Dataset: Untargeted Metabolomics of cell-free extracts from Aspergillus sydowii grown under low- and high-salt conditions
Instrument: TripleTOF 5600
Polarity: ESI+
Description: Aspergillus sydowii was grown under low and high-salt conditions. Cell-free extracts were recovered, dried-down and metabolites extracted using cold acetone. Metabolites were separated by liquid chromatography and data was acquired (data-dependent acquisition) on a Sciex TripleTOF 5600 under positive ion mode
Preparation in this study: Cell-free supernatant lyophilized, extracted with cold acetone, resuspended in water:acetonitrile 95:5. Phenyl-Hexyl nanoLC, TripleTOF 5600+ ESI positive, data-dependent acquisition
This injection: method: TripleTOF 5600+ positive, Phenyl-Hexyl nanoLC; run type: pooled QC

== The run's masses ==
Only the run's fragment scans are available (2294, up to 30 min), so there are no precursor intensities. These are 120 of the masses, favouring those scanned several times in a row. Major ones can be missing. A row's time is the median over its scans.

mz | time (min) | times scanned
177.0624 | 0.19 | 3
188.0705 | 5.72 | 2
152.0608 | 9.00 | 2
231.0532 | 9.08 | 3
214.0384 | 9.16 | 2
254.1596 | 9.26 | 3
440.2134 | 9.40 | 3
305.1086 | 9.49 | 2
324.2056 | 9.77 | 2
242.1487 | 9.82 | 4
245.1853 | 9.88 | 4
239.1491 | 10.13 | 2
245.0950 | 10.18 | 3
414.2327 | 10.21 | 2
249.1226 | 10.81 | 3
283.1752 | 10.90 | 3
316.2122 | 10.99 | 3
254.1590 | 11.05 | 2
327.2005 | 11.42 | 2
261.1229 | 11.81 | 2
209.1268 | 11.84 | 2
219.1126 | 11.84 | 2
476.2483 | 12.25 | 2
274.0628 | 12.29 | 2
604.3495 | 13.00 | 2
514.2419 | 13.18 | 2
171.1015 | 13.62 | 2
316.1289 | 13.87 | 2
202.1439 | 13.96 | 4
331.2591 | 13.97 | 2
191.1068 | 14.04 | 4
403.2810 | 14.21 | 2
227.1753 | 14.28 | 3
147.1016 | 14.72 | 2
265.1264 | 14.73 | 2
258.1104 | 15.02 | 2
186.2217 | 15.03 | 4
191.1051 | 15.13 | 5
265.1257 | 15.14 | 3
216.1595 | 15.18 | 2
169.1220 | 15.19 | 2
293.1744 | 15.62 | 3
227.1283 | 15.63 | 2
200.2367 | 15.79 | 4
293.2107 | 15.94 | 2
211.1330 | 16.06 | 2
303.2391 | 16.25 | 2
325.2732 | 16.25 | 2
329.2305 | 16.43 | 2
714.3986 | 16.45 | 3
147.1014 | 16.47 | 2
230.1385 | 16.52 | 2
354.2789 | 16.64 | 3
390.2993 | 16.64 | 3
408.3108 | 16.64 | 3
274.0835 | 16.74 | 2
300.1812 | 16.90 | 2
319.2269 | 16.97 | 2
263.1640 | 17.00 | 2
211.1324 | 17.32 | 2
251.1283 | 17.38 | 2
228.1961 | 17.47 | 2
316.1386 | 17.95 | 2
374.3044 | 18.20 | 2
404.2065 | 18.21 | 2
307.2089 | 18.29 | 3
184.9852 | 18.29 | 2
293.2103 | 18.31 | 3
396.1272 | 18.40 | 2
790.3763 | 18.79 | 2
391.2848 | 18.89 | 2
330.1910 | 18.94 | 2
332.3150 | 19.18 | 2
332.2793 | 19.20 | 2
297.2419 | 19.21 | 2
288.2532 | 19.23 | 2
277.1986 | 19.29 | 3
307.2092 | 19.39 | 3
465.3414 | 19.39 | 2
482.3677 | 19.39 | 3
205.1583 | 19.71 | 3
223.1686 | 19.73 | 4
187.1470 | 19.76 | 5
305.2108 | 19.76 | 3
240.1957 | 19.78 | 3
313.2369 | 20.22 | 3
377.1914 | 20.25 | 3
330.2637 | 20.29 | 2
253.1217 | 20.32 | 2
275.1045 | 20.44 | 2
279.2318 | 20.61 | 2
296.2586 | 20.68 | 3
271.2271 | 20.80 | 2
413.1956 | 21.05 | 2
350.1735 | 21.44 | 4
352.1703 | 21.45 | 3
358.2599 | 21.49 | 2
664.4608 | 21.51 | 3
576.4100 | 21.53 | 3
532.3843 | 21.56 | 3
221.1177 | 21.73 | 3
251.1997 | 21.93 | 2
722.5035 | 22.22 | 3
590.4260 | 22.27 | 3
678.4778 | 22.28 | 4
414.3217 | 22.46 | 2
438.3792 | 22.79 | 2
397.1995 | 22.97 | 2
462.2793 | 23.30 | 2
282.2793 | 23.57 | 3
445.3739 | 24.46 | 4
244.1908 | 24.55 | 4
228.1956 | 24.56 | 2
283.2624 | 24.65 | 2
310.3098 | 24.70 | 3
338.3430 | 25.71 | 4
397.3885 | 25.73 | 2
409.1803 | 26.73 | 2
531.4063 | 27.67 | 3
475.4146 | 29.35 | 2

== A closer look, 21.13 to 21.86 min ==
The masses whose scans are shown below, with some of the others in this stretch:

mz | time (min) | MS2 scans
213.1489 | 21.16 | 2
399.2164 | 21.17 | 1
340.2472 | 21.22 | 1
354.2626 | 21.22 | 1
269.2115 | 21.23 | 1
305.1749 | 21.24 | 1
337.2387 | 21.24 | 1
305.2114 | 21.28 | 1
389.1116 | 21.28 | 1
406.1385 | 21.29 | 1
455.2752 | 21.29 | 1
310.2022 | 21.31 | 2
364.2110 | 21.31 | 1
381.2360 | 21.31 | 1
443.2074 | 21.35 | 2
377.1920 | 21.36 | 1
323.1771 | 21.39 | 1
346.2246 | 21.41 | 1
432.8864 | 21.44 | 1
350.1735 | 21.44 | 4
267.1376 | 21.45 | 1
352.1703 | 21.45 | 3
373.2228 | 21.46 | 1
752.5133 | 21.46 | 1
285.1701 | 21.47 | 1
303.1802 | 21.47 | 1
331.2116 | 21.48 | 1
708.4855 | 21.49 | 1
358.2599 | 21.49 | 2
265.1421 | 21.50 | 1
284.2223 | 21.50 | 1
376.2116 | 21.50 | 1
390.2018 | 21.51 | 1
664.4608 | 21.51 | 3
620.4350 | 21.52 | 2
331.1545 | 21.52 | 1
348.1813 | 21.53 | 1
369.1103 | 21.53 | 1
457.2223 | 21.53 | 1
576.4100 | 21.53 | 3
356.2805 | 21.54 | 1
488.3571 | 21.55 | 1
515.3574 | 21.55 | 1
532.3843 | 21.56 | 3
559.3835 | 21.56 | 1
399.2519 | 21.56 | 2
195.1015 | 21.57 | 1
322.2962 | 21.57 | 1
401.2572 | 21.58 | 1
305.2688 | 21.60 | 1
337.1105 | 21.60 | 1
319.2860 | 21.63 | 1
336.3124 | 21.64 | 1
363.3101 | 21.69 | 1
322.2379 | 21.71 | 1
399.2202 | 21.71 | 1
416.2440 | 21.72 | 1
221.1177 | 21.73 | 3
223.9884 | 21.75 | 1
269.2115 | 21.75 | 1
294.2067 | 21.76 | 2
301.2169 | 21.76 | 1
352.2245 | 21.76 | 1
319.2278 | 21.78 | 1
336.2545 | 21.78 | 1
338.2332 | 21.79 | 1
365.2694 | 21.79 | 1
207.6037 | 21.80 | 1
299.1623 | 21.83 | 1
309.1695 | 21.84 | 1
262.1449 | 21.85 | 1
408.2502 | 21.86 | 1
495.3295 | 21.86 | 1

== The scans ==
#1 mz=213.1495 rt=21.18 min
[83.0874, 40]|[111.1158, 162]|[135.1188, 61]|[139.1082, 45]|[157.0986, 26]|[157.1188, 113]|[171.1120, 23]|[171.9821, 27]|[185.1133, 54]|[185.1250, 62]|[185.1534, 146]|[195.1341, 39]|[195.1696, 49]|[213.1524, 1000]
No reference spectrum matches. No formula scored well.

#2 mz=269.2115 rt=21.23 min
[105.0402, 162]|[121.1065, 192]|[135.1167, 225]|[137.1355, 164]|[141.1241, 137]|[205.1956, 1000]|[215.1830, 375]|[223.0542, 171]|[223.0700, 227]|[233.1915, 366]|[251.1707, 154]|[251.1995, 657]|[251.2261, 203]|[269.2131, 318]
Composition C16H29O3+; not identified further.
Peaks: 135.1167: C10H15+ | 205.1956: C15H25+ | 233.1915: C16H25O+ | 251.1995: C16H27O2+ | 269.2131: C16H29O3+ precursor

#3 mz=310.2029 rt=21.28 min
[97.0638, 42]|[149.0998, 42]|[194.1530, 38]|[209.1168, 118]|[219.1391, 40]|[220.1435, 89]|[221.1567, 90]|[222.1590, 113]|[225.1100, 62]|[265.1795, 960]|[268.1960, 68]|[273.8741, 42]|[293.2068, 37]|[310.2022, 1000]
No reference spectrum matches. Tentative formulas, best first: C17H28NO4+ 0.20.

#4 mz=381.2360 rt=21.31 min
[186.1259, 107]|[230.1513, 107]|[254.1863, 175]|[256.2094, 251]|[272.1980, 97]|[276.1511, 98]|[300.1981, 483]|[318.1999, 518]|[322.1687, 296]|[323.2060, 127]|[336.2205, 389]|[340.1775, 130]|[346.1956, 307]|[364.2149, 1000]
Ion formula probably C20H33N2O5+. Another ion of the same compound would help confirm this.

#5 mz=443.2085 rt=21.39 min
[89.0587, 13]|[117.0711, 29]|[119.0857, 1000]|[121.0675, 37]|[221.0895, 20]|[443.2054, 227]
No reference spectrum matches. Tentative formulas, best first: C22H35O7S+ 0.19. Low-mass fragments fit 119.0857 C9H11+.

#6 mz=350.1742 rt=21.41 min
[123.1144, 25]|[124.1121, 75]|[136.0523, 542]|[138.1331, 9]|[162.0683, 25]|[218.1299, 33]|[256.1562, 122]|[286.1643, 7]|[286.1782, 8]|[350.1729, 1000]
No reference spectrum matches. Tentative formulas, best first: C14H28N3O5S+ 0.13. Low-mass fragments fit 124.1121 C8H14N+.

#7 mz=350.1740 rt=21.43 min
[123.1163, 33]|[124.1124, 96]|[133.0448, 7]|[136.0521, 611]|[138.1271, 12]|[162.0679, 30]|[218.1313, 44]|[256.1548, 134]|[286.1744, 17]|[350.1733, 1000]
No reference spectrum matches. Tentative formulas, best first: C14H28N3O5S+ 0.11. Low-mass fragments fit 124.1124 C8H14N+.

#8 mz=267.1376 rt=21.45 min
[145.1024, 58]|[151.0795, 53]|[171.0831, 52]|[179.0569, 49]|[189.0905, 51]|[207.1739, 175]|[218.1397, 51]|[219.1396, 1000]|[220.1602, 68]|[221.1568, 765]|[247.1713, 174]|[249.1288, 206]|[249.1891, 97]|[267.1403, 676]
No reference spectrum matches. No formula scored well. Mass differences fit H2O to 249.1288. Low-mass fragments fit 145.1024 C11H13+.

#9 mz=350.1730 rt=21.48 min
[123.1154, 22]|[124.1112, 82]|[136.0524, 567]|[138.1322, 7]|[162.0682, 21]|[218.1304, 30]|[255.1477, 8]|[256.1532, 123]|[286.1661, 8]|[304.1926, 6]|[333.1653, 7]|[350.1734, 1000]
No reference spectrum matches. Tentative formulas, best first: C15H29NO6P+ 0.08.

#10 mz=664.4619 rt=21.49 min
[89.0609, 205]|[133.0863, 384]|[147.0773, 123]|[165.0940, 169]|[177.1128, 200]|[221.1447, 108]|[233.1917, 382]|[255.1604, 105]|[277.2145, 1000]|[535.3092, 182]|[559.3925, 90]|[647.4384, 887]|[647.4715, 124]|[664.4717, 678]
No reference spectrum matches. No formula scored well. Mass differences fit NH3 to 647.4384. Low-mass fragments fit 89.0609 C4H9O2+. Possible markers: 89.0609 (polyethylene glycol unit).

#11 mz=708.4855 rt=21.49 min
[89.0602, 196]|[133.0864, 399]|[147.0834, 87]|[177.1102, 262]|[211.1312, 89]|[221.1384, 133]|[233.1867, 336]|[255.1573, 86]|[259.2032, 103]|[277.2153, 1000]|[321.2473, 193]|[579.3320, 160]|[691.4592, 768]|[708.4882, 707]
Ion formula probably C36H70NO12+. Another ion of the same compound would help confirm this.
Peaks: 89.0602: C4H9O2+ | 133.0864: C6H13O3+ | 221.1384: C10H21O5+ | 277.2153: C18H29O2+ | 321.2473: C23H31N+• | 691.4592: C36H67O12+ | 708.4882: C36H70NO12+ precursor

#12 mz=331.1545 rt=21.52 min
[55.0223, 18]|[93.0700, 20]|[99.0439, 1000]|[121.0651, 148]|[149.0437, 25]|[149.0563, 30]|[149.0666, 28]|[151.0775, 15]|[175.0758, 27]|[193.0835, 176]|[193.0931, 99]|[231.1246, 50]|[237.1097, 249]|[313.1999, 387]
Composition C19H23O5+; not identified further. Another ion of the same compound would help confirm this.
Peaks: 99.0439: C5H7O2+ | 121.0651: C8H9O+ | 231.1246: C11H19O5+

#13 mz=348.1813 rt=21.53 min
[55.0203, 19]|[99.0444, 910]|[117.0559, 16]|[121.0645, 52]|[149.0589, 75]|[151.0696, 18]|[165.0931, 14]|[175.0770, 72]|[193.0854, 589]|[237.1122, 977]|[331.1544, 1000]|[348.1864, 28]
Ion C19H26NO5+, likely [M+NH4]+ of C19H22O5; structure open.
Peaks: 99.0444: C5H7O2+ | 121.0645: C8H9O+ | 149.0589: C9H9O2+ | 193.0854: C11H13O3+ | 237.1122: C13H17O4+ | 331.1544: C19H23O5+
Ranked candidates for C19H22O5 [M+NH4]+: 19% O=C(CCOCCOc1ccccc1)OCCOc1ccccc1 (in silico) | 81% something else

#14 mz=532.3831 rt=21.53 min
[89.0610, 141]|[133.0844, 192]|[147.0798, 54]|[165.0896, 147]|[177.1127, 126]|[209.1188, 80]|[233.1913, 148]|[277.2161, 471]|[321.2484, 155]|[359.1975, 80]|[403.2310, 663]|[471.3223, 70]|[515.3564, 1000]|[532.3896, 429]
[M+NH4]+ of C28H50O8, probably CC(C)(C)CC(C)(C)c1ccc(OCCOCCOCCOCCOCCOCCOCCO)cc1. Likely class: Benzene and substituted derivatives.
Peaks: 147.0798: C10H11O+ | 209.1188: C12H17O3+ | 233.1913: C16H25O+ from *CCOc1ccc(C(C)(C)CC(C)(C)C)cc1 | 277.2161: C18H29O2+ from *CCOCCOc1ccc(C(C)(C)CC(C)(C)C)cc1 | 403.2310: C20H35O8+ from *c1ccc(OCCOCCOCCOCCOCCOCCOCCO)cc1 | 515.3564: C28H51O8+ | 532.3896: C28H54NO8+ precursor
Ranked candidates for C28H50O8 [M+NH4]+: 71% CC(C)(C)CC(C)(C)c1ccc(OCCOCCOCCOCCOCCOCCOCCO)cc1 | 3% CCCCCC(C)(C)c1ccc(OCCOCCOCCOCCOCCOCCOCCO)cc1 | 26% something else

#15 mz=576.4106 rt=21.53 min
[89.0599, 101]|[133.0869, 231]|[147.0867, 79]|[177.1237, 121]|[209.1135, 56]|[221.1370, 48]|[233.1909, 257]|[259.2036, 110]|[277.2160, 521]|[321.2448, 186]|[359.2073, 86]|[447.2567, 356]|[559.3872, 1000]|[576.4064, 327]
Tentatively Anapoe-X-114, CC(C)(C)CC(C)(C)c1ccc(OCCOCCOCCOCCOCCOCCOCCOCCO)cc1 (C30H54O9, [M+NH4]+).
Peaks: 89.0599: C4H9O2+ | 133.0869: C6H13O3+ | 221.1370: C10H21O5+ | 233.1909: C16H25O+ | 277.2160: C18H29O2+ | 359.2073: C18H31O7+ | 447.2567: C22H39O9+ | 559.3872: C30H55O9+ | 576.4064: C30H58NO9+ precursor
Ranked candidates for C30H54O9 [M+NH4]+: 58% Anapoe-X-114, CC(C)(C)CC(C)(C)c1ccc(OCCOCCOCCOCCOCCOCCOCCOCCO)cc1 | 42% something else

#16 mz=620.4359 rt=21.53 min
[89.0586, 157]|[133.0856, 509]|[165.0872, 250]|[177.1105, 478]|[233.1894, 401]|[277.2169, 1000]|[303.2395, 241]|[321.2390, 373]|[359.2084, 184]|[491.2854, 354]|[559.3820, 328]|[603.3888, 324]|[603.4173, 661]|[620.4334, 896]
Composition C32H62NO10+; not identified further. Likely class: Phenol ethers.
Peaks: 89.0586: C4H9O2+ | 133.0856: C6H13O3+ | 233.1894: C16H25O+ | 277.2169: C18H29O2+ | 359.2084: C18H31O7+ | 491.2854: C24H43O10+ | 559.3820: C30H55O9+ | 620.4334: C32H62NO10+ precursor

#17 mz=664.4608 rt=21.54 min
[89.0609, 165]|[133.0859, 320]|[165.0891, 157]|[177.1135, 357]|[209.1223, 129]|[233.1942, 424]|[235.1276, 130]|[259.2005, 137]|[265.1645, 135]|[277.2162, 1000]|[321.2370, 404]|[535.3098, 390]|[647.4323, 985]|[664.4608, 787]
Ion C34H66NO11+, likely [M+NH4]+ of C34H62O11; structure open. Likely class: Benzene and substituted derivatives.
Peaks: 89.0609: C4H9O2+ | 133.0859: C6H13O3+ | 177.1135: C8H17O4+ | 265.1645: C12H25O6+ | 277.2162: C18H29O2+ | 535.3098: C26H47O11+ | 664.4608: C34H66NO11+ precursor
Ranked candidates for C34H62O11 [M+NH4]+: 48% Oxtoxynol-10, CC(C)(C)CC(C)(C)c1ccc(OCCOCCOCCOCCOCCOCCOCCOCCOCCOCCO)cc1 | 52% something else

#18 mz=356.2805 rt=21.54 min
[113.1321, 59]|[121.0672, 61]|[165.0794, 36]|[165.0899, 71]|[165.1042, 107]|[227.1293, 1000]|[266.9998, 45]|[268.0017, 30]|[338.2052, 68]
Ion C20H38NO4+, likely [M+NH4]+ of C20H34O4; structure open. A better scan would help confirm this.
Peaks: 113.1321: C8H17+ | 227.1293: C12H19O4+
Ranked candidates for C20H34O4 [M+NH4]+: 45% CC(C)(C)CC(C)(C)c1ccc(OCCOCCOCCO)cc1 | 4% CCCCCC(C)(C)c1ccc(OCCOCCOCCO)cc1 | 51% something else

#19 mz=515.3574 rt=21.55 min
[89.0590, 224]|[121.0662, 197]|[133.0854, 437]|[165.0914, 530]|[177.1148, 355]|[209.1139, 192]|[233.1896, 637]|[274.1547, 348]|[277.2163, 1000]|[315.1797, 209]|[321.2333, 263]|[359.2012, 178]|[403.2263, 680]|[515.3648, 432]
Elutes with scan 14, and together they fit one molecule, C28H50O8, as [M+NH4]+ there and [M+H]+ here. Tentatively CC(C)(C)CC(C)(C)c1ccc(OCCOCCOCCOCCOCCOCCOCCO)cc1 (C28H50O8, [M+H]+). Likely class: Benzene and substituted derivatives.
Peaks: 165.0914: C10H13O2+ | 233.1896: C16H25O+ | 274.1547: C17H22O3+• | 277.2163: C18H29O2+ | 315.1797: C16H27O6+
Ranked candidates for C28H50O8 [M+H]+: 61% CC(C)(C)CC(C)(C)c1ccc(OCCOCCOCCOCCOCCOCCOCCO)cc1 | 3% CCCCCCCCc1ccc(OCCOCCOCCOCCOCCOCCOCCO)cc1 | 36% something else

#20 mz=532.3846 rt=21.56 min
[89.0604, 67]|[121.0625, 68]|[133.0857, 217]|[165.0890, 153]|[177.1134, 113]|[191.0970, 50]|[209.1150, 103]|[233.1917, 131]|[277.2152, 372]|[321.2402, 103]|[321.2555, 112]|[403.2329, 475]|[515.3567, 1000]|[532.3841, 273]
[M+NH4]+ of C28H50O8, probably CC(C)(C)CC(C)(C)c1ccc(OCCOCCOCCOCCOCCOCCOCCO)cc1. Likely class: Benzene and substituted derivatives.
Peaks: 233.1917: C16H25O+ from *CCOc1ccc(C(C)(C)CC(C)(C)C)cc1 | 277.2152: C18H29O2+ from *CCOCCOc1ccc(C(C)(C)CC(C)(C)C)cc1 | 403.2329: C20H35O8+ from *c1ccc(OCCOCCOCCOCCOCCOCCOCCO)cc1 | 515.3567: C28H51O8+ | 532.3841: C28H54NO8+ precursor
Ranked candidates for C28H50O8 [M+NH4]+: 72% CC(C)(C)CC(C)(C)c1ccc(OCCOCCOCCOCCOCCOCCOCCO)cc1 | 3% CCCCCC(C)(C)c1ccc(OCCOCCOCCOCCOCCOCCOCCO)cc1 | 25% something else

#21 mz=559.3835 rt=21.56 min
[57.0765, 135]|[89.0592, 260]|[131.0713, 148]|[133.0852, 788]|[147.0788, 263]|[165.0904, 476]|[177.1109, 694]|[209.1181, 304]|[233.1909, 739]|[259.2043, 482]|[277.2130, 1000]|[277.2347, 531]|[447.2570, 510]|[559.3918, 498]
Elutes with scan 15, and the two masses fit one molecule, C30H54O9, as [M+NH4]+ there and [M+H]+ here. The ion is then C30H55O9+.
Peaks: 89.0592: C4H9O2+ | 131.0713: C6H11O3+ | 133.0852: C6H13O3+ | 165.0904: C10H13O2+ | 209.1181: C12H17O3+ | 233.1909: C16H25O+ | 259.2043: C18H27O+ | 447.2570: C22H39O9+

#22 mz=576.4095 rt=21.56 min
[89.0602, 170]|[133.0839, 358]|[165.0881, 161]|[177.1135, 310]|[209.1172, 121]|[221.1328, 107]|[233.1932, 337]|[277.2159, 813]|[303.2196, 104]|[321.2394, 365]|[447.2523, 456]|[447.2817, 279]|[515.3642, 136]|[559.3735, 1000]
Composition C30H58NO9+; not identified further.

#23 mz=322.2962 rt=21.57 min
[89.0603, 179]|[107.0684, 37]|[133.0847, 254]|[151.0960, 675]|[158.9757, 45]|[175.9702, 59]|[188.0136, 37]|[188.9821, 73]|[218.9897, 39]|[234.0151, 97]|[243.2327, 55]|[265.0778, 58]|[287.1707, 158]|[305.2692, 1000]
Ion formula probably C17H40NO4+. Another ion of the same compound would help confirm this.
Peaks: 151.0960: C6H15O4+ | 243.2327: C15H31O2+ | 305.2692: C17H37O4+

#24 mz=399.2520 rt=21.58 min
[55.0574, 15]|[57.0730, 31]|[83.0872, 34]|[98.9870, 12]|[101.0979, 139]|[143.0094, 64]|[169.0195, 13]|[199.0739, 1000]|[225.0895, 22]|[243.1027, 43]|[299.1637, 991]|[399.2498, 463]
Tri(butoxyethyl)phosphate, C18H39O7P, [M+H]+, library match (level 2). SMILES CCCCOCCOP(=O)(OCCOCCCC)OCCOCCCC. (Organic phosphoric acids and derivatives).
Peaks: 143.0094: C2H8O5P+ | 199.0739: C6H16O5P+ | 225.0895: C8H18O5P+ | 299.1637: C12H28O6P+ from *OP(=O)(OCCOCCCC)OCCOCCCC | 399.2498: C18H40O7P+ precursor

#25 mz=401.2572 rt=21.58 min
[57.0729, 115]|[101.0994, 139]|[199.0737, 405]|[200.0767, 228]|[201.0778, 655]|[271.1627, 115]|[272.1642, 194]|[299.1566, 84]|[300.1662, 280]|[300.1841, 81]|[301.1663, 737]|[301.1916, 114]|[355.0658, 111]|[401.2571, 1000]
Composition C18H40O7P+; not identified further. The selected precursor is its M+2 isotope peak.

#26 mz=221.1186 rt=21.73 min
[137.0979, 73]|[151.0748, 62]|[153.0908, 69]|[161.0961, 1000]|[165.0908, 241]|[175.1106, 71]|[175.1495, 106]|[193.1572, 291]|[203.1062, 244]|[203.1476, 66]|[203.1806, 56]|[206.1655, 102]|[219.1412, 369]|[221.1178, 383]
Ion formula probably C13H17O3+.
Peaks: 151.0748: C9H11O2+ | 153.0908: C9H13O2+ | 161.0961: C11H13O+ | 165.0908: C10H13O2+ | 203.1062: C13H15O2+ | 221.1178: C13H17O3+ precursor

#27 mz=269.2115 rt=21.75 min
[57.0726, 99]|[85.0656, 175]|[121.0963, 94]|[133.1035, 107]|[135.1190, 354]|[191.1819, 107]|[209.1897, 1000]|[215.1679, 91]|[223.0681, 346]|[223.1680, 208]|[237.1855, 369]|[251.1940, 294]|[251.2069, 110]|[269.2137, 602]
Composition C16H29O3+; not identified further.
Peaks: 85.0656: C5H9O+ | 209.1897: C14H25O+ | 223.1680: C14H23O2+ | 237.1855: C15H25O2+ | 269.2137: C16H29O3+ precursor

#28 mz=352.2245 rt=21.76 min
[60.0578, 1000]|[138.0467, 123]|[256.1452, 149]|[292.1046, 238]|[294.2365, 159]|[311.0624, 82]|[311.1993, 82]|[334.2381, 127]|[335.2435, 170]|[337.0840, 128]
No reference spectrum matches. Tentative formulas, best first: C23H30NO2+ 0.30; C16H35NO5P+ 0.18.

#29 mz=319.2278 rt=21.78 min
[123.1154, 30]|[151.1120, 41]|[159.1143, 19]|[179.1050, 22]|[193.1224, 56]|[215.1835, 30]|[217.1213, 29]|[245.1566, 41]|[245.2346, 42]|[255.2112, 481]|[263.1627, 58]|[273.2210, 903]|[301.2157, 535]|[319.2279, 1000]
Composition C20H31O3+; not identified further. Likely class: Prenol lipids.
Peaks: 151.1120: C10H15O+ | 193.1224: C12H17O2+ | 255.2112: C19H27+ | 263.1627: C16H23O3+ | 273.2210: C19H29O+ | 301.2157: C20H29O2+ | 319.2279: C20H31O3+ precursor

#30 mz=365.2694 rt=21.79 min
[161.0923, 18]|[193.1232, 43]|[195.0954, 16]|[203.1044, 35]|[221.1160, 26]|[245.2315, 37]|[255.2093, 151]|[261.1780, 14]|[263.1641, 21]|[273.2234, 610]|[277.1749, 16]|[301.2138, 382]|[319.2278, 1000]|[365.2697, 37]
Ion C22H37O4+, likely [M+H]+ of C22H36O4; structure open. Likely class: Prenol lipids.
Peaks: 193.1232: C12H17O2+ | 255.2093: C19H27+ | 273.2234: C19H29O+ | 319.2278: C20H31O3+ | 365.2697: C22H37O4+ precursor

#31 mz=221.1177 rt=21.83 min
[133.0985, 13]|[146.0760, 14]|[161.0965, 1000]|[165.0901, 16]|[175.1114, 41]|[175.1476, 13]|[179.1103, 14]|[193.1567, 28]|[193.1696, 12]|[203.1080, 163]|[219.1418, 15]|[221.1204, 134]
Composition C13H17O3+; not identified further.
Peaks: 161.0965: C11H13O+ | 175.1114: C12H15O+ | 203.1080: C13H15O2+

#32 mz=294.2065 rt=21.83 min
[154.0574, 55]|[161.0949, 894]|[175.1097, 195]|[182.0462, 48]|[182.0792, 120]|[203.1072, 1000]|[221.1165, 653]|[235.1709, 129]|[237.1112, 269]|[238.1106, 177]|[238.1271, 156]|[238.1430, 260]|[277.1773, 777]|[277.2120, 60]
Composition C17H28NO3+; not identified further. A better scan would help confirm this.

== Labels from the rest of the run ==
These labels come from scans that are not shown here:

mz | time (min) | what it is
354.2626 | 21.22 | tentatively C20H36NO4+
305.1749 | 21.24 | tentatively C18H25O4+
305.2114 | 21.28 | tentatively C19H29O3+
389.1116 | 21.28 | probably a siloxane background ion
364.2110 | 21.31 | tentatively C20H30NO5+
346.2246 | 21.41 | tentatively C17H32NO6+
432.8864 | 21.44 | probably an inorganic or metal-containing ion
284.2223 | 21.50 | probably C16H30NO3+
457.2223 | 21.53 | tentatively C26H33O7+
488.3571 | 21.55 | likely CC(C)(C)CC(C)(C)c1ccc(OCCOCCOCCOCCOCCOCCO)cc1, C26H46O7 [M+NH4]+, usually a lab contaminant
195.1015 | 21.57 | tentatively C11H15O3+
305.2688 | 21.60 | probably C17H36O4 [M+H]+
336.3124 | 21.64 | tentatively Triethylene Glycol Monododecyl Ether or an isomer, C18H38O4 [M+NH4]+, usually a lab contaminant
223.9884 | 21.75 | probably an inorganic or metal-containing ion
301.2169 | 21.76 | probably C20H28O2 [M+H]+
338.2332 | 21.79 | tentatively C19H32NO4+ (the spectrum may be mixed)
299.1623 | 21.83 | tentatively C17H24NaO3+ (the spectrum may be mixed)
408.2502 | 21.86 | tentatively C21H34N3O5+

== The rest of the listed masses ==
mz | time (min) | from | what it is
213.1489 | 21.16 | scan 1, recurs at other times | unassigned (perhaps background, or a peak's tail)
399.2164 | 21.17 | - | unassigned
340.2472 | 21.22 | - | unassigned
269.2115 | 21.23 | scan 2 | C16H29O3+
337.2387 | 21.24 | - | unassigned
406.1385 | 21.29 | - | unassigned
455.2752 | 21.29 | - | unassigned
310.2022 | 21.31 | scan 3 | unassigned
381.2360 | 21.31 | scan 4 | tentatively C20H33N2O5+
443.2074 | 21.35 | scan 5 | unassigned
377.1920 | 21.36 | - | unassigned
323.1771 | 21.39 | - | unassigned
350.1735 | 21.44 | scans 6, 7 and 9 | unassigned
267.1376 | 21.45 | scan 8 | unassigned
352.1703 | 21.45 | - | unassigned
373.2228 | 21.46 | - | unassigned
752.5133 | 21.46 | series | probably an ethoxylated polymer, one of a series with steps of C2H4O
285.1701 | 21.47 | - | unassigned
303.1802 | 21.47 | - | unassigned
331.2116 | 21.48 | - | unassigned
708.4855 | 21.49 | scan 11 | tentatively C36H70NO12+, in a PEG-type series, so probably a contaminant
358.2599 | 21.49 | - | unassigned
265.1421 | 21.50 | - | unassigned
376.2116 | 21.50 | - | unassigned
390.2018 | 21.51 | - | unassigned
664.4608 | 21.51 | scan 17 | probably C34H62O11 [M+NH4]+, in a PEG-type series, so probably a contaminant
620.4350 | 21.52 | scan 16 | C32H62NO10+, in a PEG-type series, so probably a contaminant
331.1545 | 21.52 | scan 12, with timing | probably [M+H]+ of the molecule that gives 348.1813 (C19H22O5)
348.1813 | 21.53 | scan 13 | probably C19H22O5 [M+NH4]+
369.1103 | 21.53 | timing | probably [M+K]+ of the molecule that gives 348.1813 (C19H22O5)
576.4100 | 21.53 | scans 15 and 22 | tentatively Anapoe-X-114, C30H54O9 [M+NH4]+, usually a lab contaminant
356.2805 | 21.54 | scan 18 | probably C20H34O4 [M+NH4]+
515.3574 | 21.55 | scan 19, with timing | probably [M+H]+ of the molecule that gives 532.3843 (C28H50O8), usually a lab contaminant
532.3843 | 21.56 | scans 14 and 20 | likely CC(C)(C)CC(C)(C)c1ccc(OCCOCCOCCOCCOCCOCCOCCO)cc1, C28H50O8 [M+NH4]+, usually a lab contaminant
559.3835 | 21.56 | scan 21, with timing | probably [M+H]+ of the molecule that gives 576.4100 (tentatively Anapoe-X-114), usually a lab contaminant
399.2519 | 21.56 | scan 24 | putatively Tri(butoxyethyl)phosphate, C18H39O7P [M+H]+, usually a lab contaminant
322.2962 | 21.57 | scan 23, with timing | probably [M+NH4]+ of the molecule that gives 305.2688 (C17H36O4)
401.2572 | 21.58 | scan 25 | perhaps an isotope peak of C18H40O7P+
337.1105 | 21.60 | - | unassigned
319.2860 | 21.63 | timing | probably [M+H]+ of the molecule that gives 336.3124 (tentatively Triethylene Glycol Monododecyl Ether or an isomer), usually a lab contaminant
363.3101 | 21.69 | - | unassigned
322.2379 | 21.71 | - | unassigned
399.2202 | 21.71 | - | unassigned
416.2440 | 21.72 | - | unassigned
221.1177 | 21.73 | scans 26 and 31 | tentatively C13H17O3+
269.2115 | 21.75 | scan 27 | C16H29O3+
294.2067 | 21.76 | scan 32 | probably C17H28NO3+
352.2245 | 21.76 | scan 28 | unassigned
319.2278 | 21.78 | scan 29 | C20H31O3+
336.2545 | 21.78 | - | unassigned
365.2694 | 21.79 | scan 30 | probably C22H36O4 [M+H]+
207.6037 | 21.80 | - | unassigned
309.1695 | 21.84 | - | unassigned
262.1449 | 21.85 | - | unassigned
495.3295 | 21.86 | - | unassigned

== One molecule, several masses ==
- At 21.53 min, 3 masses probably come from one molecule, C19H22O5: 348.1813 [M+NH4]+, 331.1545 [M+H]+ and 369.1103 [M+K]+.
- At 21.53 min, 2 masses probably come from one molecule, tentatively Anapoe-X-114 (C30H54O9), usually a lab contaminant: 576.4100 [M+NH4]+ and 559.3835 [M+H]+.
- At 21.56 min, 2 masses probably come from one molecule, likely CC(C)(C)CC(C)(C)c1ccc(OCCOCCOCCOCCOCCOCCOCCO)cc1 (C28H50O8), usually a lab contaminant: 532.3843 [M+NH4]+ and 515.3574 [M+H]+.
- At 21.60 min, 2 masses probably come from one molecule, C17H36O4: 305.2688 [M+H]+ and 322.2962 [M+NH4]+.
- At 21.64 min, 2 masses probably come from one molecule, tentatively Triethylene Glycol Monododecyl Ether or an isomer (C18H38O4), usually a lab contaminant: 336.3124 [M+NH4]+ and 319.2860 [M+H]+.